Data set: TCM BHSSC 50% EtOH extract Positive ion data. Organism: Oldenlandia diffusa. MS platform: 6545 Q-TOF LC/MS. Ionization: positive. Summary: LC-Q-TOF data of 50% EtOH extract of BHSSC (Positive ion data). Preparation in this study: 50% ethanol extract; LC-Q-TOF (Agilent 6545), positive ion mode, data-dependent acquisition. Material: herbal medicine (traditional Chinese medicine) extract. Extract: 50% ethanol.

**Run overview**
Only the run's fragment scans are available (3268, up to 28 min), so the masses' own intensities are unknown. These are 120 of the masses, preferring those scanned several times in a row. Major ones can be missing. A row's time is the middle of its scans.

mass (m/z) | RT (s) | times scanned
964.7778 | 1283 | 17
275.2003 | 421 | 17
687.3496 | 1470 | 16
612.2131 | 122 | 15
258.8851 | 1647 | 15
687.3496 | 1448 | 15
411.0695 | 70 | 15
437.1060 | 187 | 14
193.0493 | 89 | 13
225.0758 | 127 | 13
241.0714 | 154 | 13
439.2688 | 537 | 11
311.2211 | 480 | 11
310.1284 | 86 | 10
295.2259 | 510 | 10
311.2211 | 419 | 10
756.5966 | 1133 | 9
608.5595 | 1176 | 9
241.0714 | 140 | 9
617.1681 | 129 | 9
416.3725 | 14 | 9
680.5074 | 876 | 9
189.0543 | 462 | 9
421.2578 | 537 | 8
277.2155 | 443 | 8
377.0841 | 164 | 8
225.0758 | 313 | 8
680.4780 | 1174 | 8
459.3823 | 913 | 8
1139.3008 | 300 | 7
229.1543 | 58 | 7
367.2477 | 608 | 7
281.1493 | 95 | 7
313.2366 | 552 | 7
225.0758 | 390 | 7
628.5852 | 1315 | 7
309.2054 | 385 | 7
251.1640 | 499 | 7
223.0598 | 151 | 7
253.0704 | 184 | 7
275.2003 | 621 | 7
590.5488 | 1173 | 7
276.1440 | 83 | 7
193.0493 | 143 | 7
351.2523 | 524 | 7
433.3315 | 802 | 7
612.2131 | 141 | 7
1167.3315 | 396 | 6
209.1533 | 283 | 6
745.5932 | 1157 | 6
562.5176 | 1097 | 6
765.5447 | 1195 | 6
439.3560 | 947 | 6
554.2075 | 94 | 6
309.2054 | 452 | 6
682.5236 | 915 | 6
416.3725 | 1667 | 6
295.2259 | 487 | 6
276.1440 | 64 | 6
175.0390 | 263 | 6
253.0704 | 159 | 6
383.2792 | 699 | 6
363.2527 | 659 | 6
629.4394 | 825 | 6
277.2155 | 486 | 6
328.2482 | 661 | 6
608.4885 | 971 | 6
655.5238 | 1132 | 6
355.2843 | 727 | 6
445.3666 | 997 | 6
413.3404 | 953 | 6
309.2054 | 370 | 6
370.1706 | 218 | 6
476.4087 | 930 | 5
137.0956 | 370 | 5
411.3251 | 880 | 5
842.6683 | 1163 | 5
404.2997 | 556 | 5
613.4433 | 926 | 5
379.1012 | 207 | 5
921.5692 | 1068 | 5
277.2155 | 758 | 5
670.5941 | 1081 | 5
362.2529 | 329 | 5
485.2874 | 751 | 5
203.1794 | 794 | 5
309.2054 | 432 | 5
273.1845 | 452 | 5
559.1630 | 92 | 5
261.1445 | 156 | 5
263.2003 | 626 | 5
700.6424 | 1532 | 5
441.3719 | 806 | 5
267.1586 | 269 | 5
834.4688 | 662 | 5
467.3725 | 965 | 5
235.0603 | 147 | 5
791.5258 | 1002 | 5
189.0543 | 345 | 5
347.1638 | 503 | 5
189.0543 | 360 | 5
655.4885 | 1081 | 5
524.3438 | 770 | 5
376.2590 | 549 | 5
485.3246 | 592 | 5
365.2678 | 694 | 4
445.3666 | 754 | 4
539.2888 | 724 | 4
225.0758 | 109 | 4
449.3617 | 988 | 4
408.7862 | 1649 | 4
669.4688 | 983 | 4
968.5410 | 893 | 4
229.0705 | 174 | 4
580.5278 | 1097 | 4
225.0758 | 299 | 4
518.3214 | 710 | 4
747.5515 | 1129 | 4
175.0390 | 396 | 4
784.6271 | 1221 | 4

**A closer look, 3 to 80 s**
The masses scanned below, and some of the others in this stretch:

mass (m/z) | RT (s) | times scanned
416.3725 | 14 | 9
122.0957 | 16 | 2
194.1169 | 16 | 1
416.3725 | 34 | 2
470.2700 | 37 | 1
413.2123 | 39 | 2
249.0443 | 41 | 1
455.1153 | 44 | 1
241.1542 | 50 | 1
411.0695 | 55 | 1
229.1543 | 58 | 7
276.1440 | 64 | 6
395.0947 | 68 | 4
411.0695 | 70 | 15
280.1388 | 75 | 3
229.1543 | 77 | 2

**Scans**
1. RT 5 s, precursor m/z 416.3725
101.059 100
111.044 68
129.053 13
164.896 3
C24H50NO4+; most likely C24H46O4 as [M+NH4]+. No structure assigned. Class: Fatty Acyls.
Peak formulas, by exact mass:
- 111.044 C6H7O2+
- 101.059 C5H9O2+

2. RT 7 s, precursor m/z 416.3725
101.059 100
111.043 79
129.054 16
C24H50NO4+; most likely C24H46O4 as [M+NH4]+. No structure assigned. Class: Fatty Acyls.
Peak formulas, by exact mass:
- 129.054 C6H9O3+
- 111.043 C6H7O2+
- 101.059 C5H9O2+

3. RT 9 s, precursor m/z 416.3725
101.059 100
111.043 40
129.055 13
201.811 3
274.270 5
Ion formula C24H50NO4+; adduct and structure open. This scan alone may not settle the call.
Structure candidates for C24H46O4 [M+NH4]+, most likely first:
- 6-octadecoxy-6-oxohexanoic acid, CCCCCCCCCCCCCCCCCCOC(=O)CCCCC(=O)O, p=0.15
- 6-(16-methylheptadecoxy)-6-oxohexanoic acid, CC(C)CCCCCCCCCCCCCCCOC(=O)CCCCC(=O)O, p=0.11
- bis(7-methyloctyl) hexanedioate, CC(C)CCCCCCOC(=O)CCCCC(=O)OCCCCCCC(C)C, p=0.05
- 1-O-decyl 6-O-(6-methylheptyl) hexanedioate, CCCCCCCCCCOC(=O)CCCCC(=O)OCCCCCC(C)C, p=0.03
- 6-O-(11-methyldodecyl) 1-O-pentyl hexanedioate, CCCCCOC(=O)CCCCC(=O)OCCCCCCCCCCC(C)C, p=0.03
- something else, p=0.63
Peak formulas, by exact mass:
- 111.043 C6H7O2+
- 101.059 C5H9O2+

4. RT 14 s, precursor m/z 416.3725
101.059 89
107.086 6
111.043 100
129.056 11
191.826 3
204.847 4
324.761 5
C24H50NO4+; most likely C24H46O4 as [M+NH4]+. No structure assigned. Class: Fatty Acyls.
Peak formulas, by exact mass:
- 111.043 C6H7O2+
- 107.086 C8H11+
- 101.059 C5H9O2+

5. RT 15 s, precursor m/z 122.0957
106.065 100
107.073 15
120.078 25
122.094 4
Tentatively N,N-Dimethylaniline, CN(C)c1ccccc1 (C8H11N, [M+H]+). Class: Pyridines and derivatives.
Structure candidates for C8H11N [M+H]+, most likely first:
- N,N-Dimethylaniline, CN(C)c1ccccc1, p=0.58
- 2,4,6-Trimethylpyridine, Cc1cc(C)nc(C)c1, p=0.05
- something else, p=0.37
Peak formulas, by exact mass:
- 122.094 C8H12N+ precursor
- 107.073 C7H9N+•
- 106.065 C7H8N+ (loss of CH4)

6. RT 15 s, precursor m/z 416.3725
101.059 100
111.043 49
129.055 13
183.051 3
C24H50NO4+; most likely C24H46O4 as [M+NH4]+. No structure assigned. Class: Fatty Acyls.
Peak formulas, by exact mass:
- 129.055 C6H9O3+
- 111.043 C6H7O2+
- 101.059 C5H9O2+

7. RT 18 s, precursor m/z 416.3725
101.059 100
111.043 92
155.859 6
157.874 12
C24H50NO4+; most likely C24H46O4 as [M+NH4]+. No structure assigned. Class: Fatty Acyls.
Structure candidates for C24H46O4 [M+NH4]+, most likely first:
- 6-octadecoxy-6-oxohexanoic acid, CCCCCCCCCCCCCCCCCCOC(=O)CCCCC(=O)O, p=0.18
- 6-(16-methylheptadecoxy)-6-oxohexanoic acid, CC(C)CCCCCCCCCCCCCCCOC(=O)CCCCC(=O)O, p=0.14
- bis(7-methyloctyl) hexanedioate, CC(C)CCCCCCOC(=O)CCCCC(=O)OCCCCCCC(C)C, p=0.06
- 1-O-decyl 6-O-(6-methylheptyl) hexanedioate, CCCCCCCCCCOC(=O)CCCCC(=O)OCCCCCC(C)C, p=0.04
- 6-O-(11-methyldodecyl) 1-O-pentyl hexanedioate, CCCCCOC(=O)CCCCC(=O)OCCCCCCCCCCC(C)C, p=0.03
- something else, p=0.55
Peak formulas, by exact mass:
- 111.043 C6H7O2+
- 101.059 C5H9O2+

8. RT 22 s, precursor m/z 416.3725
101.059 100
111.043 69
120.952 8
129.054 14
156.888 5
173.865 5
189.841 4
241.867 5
Ion formula C24H50NO4+; adduct and structure open. This scan alone may not settle the call.
Structure candidates for C24H46O4 [M+NH4]+, most likely first:
- 6-octadecoxy-6-oxohexanoic acid, CCCCCCCCCCCCCCCCCCOC(=O)CCCCC(=O)O, p=0.15
- 6-(16-methylheptadecoxy)-6-oxohexanoic acid, CC(C)CCCCCCCCCCCCCCCOC(=O)CCCCC(=O)O, p=0.11
- bis(7-methyloctyl) hexanedioate, CC(C)CCCCCCOC(=O)CCCCC(=O)OCCCCCCC(C)C, p=0.05
- 1-O-decyl 6-O-(6-methylheptyl) hexanedioate, CCCCCCCCCCOC(=O)CCCCC(=O)OCCCCCC(C)C, p=0.03
- 6-O-(11-methyldodecyl) 1-O-pentyl hexanedioate, CCCCCOC(=O)CCCCC(=O)OCCCCCCCCCCC(C)C, p=0.03
- something else, p=0.63
Peak formulas, by exact mass:
- 129.054 C6H9O3+
- 111.043 C6H7O2+
- 101.059 C5H9O2+

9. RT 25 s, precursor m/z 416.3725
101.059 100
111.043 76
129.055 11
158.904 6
C24H50NO4+; most likely C24H46O4 as [M+NH4]+. No structure assigned. Class: Fatty Acyls.
Peak formulas, by exact mass:
- 111.043 C6H7O2+
- 101.059 C5H9O2+

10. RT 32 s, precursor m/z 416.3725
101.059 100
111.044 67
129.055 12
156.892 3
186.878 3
C24H50NO4+; most likely C24H46O4 as [M+NH4]+. No structure assigned. Class: Fatty Acyls.
Peak formulas, by exact mass:
- 111.044 C6H7O2+
- 101.059 C5H9O2+

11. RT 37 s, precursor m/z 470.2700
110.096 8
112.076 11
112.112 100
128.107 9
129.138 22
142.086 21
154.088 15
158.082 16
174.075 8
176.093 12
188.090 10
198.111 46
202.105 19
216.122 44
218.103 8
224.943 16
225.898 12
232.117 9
Ion formula probably C19H40N3O10+.
Structure candidates for C19H39N3O10 [M+H]+, most likely first:
- O=C(CNCCCCNCCCNCC(=O)C(O)C(O)C(O)CO)C(O)C(O)C(O)CO, p=0.38
- something else, p=0.62
Peak formulas, by exact mass:
- 232.117 C10H18NO5+
- 216.122 C10H18NO4+
- 198.111 C10H16NO3+
- 188.090 C8H14NO4+
- 176.093 C10H12N2O+•
- 174.075 C7H12NO4+
- 142.086 C7H12NO2+
- 129.138 C7H17N2+
- 128.107 C7H14NO+
- 112.112 C7H14N+
- 112.076 C6H10NO+
- 110.096 C7H12N+

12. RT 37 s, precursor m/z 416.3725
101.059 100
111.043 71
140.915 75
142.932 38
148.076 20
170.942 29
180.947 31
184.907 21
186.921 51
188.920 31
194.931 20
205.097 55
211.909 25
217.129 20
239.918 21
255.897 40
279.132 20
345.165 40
Ion formula probably C24H50NO4+. Some main peaks are unassigned, so the spectrum may be mixed.

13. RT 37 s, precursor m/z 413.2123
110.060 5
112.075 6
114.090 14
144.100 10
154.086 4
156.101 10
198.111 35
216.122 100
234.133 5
By mass alone: 156.101 C8H14NO2+, 112.075 C6H10NO+, 110.060 C6H8NO+.

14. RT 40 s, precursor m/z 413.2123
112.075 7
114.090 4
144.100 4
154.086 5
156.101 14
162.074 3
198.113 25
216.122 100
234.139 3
By mass alone: 156.101 C8H14NO2+, 112.075 C6H10NO+.

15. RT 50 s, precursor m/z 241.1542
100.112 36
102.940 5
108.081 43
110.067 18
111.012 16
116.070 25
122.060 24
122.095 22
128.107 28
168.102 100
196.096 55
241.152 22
Ion formula probably C12H21N2O3+.
Peak formulas, by exact mass:
- 241.152 C12H21N2O3+ precursor
- 196.096 C10H14NO3+ (loss of C2H7N)
- 168.102 C9H14NO2+ (loss of C3H7NO)
- 128.107 C7H14NO+
- 122.060 C7H8NO+
- 116.070 C5H10NO2+
- 108.081 C7H10N+
- 100.112 C6H14N+

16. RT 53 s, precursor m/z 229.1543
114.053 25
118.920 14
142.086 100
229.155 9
C11H21N2O3+; most likely C11H20N2O3 as [M+H]+. No structure assigned.
Peak formulas, by exact mass:
- 229.155 C11H21N2O3+ precursor
- 142.086 C7H12NO2+ (loss of C4H9NO)

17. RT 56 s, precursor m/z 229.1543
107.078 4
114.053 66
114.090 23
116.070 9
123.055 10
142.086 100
Tentatively Tmap, CC(C(=O)N1CCCC1C(=O)[O-])[N+](C)(C)C (C11H21N2O3, [M]+).
Structure candidates, most likely first:
- Tmap, CC(C(=O)N1CCCC1C(=O)[O-])[N+](C)(C)C as [M]+, p=0.65
- C[N+](C)(C)CCC(=O)N1CCCC1C(=O)O as [M]+ (in silico), p=0.03
- something else, p=0.32
Peak formulas, by exact mass:
- 142.086 C7H12NO2+ (loss of C4H9NO)
- 123.055 C6H7N2O+
- 116.070 C5H10NO2+

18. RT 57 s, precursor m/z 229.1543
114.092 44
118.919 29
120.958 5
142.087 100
C11H21N2O3+; most likely C11H20N2O3 as [M+H]+. No structure assigned.
Peak formulas, by exact mass:
- 142.087 C7H12NO2+ (loss of C4H9NO)

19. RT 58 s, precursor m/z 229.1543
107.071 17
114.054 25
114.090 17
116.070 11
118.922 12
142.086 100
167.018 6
Tentatively Tmap, CC(C(=O)N1CCCC1C(=O)[O-])[N+](C)(C)C (C11H21N2O3, [M]+).
Structure candidates, most likely first:
- Tmap, CC(C(=O)N1CCCC1C(=O)[O-])[N+](C)(C)C as [M]+, p=0.65
- C[N+](C)(C)CCC(=O)N1CCCC1C(=O)O as [M]+ (in silico), p=0.03
- something else, p=0.32
Peak formulas, by exact mass:
- 142.086 C7H12NO2+ (loss of C4H9NO)
- 116.070 C5H10NO2+
- 114.090 C6H12NO+
- 114.054 C5H8NO2+
- 107.071 C4H11O3+

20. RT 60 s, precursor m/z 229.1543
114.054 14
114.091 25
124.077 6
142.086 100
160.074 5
Tentatively Tmap, CC(C(=O)N1CCCC1C(=O)[O-])[N+](C)(C)C (C11H21N2O3, [M]+).
Structure candidates, most likely first:
- Tmap, CC(C(=O)N1CCCC1C(=O)[O-])[N+](C)(C)C as [M]+, p=0.67
- C[N+](C)(C)CCC(=O)N1CCCC1C(=O)O as [M]+ (in silico), p=0.03
- something else, p=0.30
Peak formulas, by exact mass:
- 142.086 C7H12NO2+ (loss of C4H9NO)
- 114.091 C6H12NO+
- 114.054 C5H8NO2+

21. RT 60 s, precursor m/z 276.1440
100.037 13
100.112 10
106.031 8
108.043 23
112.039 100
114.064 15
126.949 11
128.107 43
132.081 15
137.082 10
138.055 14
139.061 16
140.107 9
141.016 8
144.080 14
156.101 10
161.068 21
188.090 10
Candidate ion formulas, none certain: C12H22NO6+, score 0.27. Precursor loses C6H8O6 to 100.112. By mass alone: 156.101 C8H14NO2+, 140.107 C8H14NO+, 139.061 C5H7N4O+, 128.107 C7H14NO+, 112.039 C5H6NO2+, 100.112 C6H14N+.

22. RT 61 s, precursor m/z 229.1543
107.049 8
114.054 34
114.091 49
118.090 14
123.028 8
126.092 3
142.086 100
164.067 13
Tentatively Tmap, CC(C(=O)N1CCCC1C(=O)[O-])[N+](C)(C)C (C11H21N2O3, [M]+).
Structure candidates, most likely first:
- Tmap, CC(C(=O)N1CCCC1C(=O)[O-])[N+](C)(C)C as [M]+, p=0.63
- C[N+](C)(C)CCC(=O)N1CCCC1C(=O)O as [M]+ (in silico), p=0.03
- something else, p=0.34
Peak formulas, by exact mass:
- 142.086 C7H12NO2+ (loss of C4H9NO)
- 114.091 C6H12NO+
- 114.054 C5H8NO2+
- 107.049 C7H7O+

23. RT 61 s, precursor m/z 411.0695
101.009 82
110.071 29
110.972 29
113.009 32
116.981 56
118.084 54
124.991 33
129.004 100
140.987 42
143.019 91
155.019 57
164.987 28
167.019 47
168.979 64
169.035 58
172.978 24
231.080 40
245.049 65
By mass alone: 110.071 C5H8N3+.

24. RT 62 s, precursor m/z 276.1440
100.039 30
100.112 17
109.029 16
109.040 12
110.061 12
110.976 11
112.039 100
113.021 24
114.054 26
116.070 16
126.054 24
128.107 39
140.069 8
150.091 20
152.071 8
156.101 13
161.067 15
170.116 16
Candidate ion formulas, none certain: C12H22NO6+, score 0.59. Top candidate: [M+H]+ of C12H21NO6. If C12H22NO6+: assigned ions: 170.116 C9H16NO2+, 156.101 C8H14NO2+, 150.091 C9H12NO+, 140.069 C7H10NO2+, 128.107 C7H14NO+, 126.054 C6H8NO2+, 116.070 C5H10NO2+, 114.054 C5H8NO2+, 112.039 C5H6NO2+, 100.112 C6H14N+, 100.039 C4H6NO2+. Precursor loses C6H8O6 to 100.112.

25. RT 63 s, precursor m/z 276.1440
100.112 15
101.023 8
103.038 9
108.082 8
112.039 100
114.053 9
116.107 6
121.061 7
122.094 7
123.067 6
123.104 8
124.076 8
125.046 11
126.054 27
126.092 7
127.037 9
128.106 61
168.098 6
Candidate ion formulas, none certain: C12H22NO6+, score 0.43. Precursor loses C6H8O6 to 100.112. By mass alone: 128.106 C7H14NO+, 126.054 C6H8NO2+, 124.076 C7H10NO+, 112.039 C5H6NO2+, 103.038 C4H7O3+, 101.023 C4H5O3+, 100.112 C6H14N+.

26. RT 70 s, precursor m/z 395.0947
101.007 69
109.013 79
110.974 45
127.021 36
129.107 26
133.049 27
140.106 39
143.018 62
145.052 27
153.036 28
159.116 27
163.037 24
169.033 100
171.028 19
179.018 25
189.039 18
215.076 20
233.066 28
By mass alone: 159.116 C12H15+, 140.106 C8H14NO+.

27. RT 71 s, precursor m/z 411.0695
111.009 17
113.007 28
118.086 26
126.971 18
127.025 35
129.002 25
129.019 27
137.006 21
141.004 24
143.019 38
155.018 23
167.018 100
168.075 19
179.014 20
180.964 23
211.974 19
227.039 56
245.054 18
By mass alone: 118.086 C5H12NO2+.

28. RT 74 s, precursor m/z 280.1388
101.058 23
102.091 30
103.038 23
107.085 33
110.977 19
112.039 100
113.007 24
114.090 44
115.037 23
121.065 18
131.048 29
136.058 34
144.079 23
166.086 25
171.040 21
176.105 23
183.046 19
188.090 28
By mass alone: 103.038 C4H7O3+, 102.091 C5H12NO+.

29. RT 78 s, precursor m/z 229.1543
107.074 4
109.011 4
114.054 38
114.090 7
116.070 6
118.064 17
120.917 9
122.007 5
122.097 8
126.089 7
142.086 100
Tentatively Tmap, CC(C(=O)N1CCCC1C(=O)[O-])[N+](C)(C)C (C11H21N2O3, [M]+).
Structure candidates, most likely first:
- Tmap, CC(C(=O)N1CCCC1C(=O)[O-])[N+](C)(C)C as [M]+, p=0.64
- C[N+](C)(C)CCC(=O)N1CCCC1C(=O)O as [M]+ (in silico), p=0.03
- something else, p=0.33
Peak formulas, by exact mass:
- 142.086 C7H12NO2+ (loss of C4H9NO)
- 122.097 C8H12N+
- 118.064 C8H8N+
- 116.070 C5H10NO2+
- 114.054 C5H8NO2+

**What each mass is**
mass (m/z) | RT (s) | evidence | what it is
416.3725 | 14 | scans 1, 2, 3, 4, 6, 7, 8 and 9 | probably C24H46O4 [M+NH4]+
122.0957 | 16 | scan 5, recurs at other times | tentatively N,N-Dimethylaniline, C8H11N [M+H]+, usually a lab contaminant (perhaps background, or a peak's tail)
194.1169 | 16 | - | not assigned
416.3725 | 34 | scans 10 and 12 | probably C24H46O4 [M+NH4]+
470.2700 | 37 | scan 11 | tentatively C19H40N3O10+
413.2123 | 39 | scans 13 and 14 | not assigned
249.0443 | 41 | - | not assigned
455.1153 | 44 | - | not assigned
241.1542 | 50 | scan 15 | tentatively C12H21N2O3+
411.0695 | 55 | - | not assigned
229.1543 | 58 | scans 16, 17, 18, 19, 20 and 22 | tentatively Tmap, C11H21N2O3 [M]+
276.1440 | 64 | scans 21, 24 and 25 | not assigned
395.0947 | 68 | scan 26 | not assigned
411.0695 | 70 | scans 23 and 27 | not assigned
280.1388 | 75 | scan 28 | not assigned
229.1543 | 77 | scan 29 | tentatively Tmap, C11H21N2O3 [M]+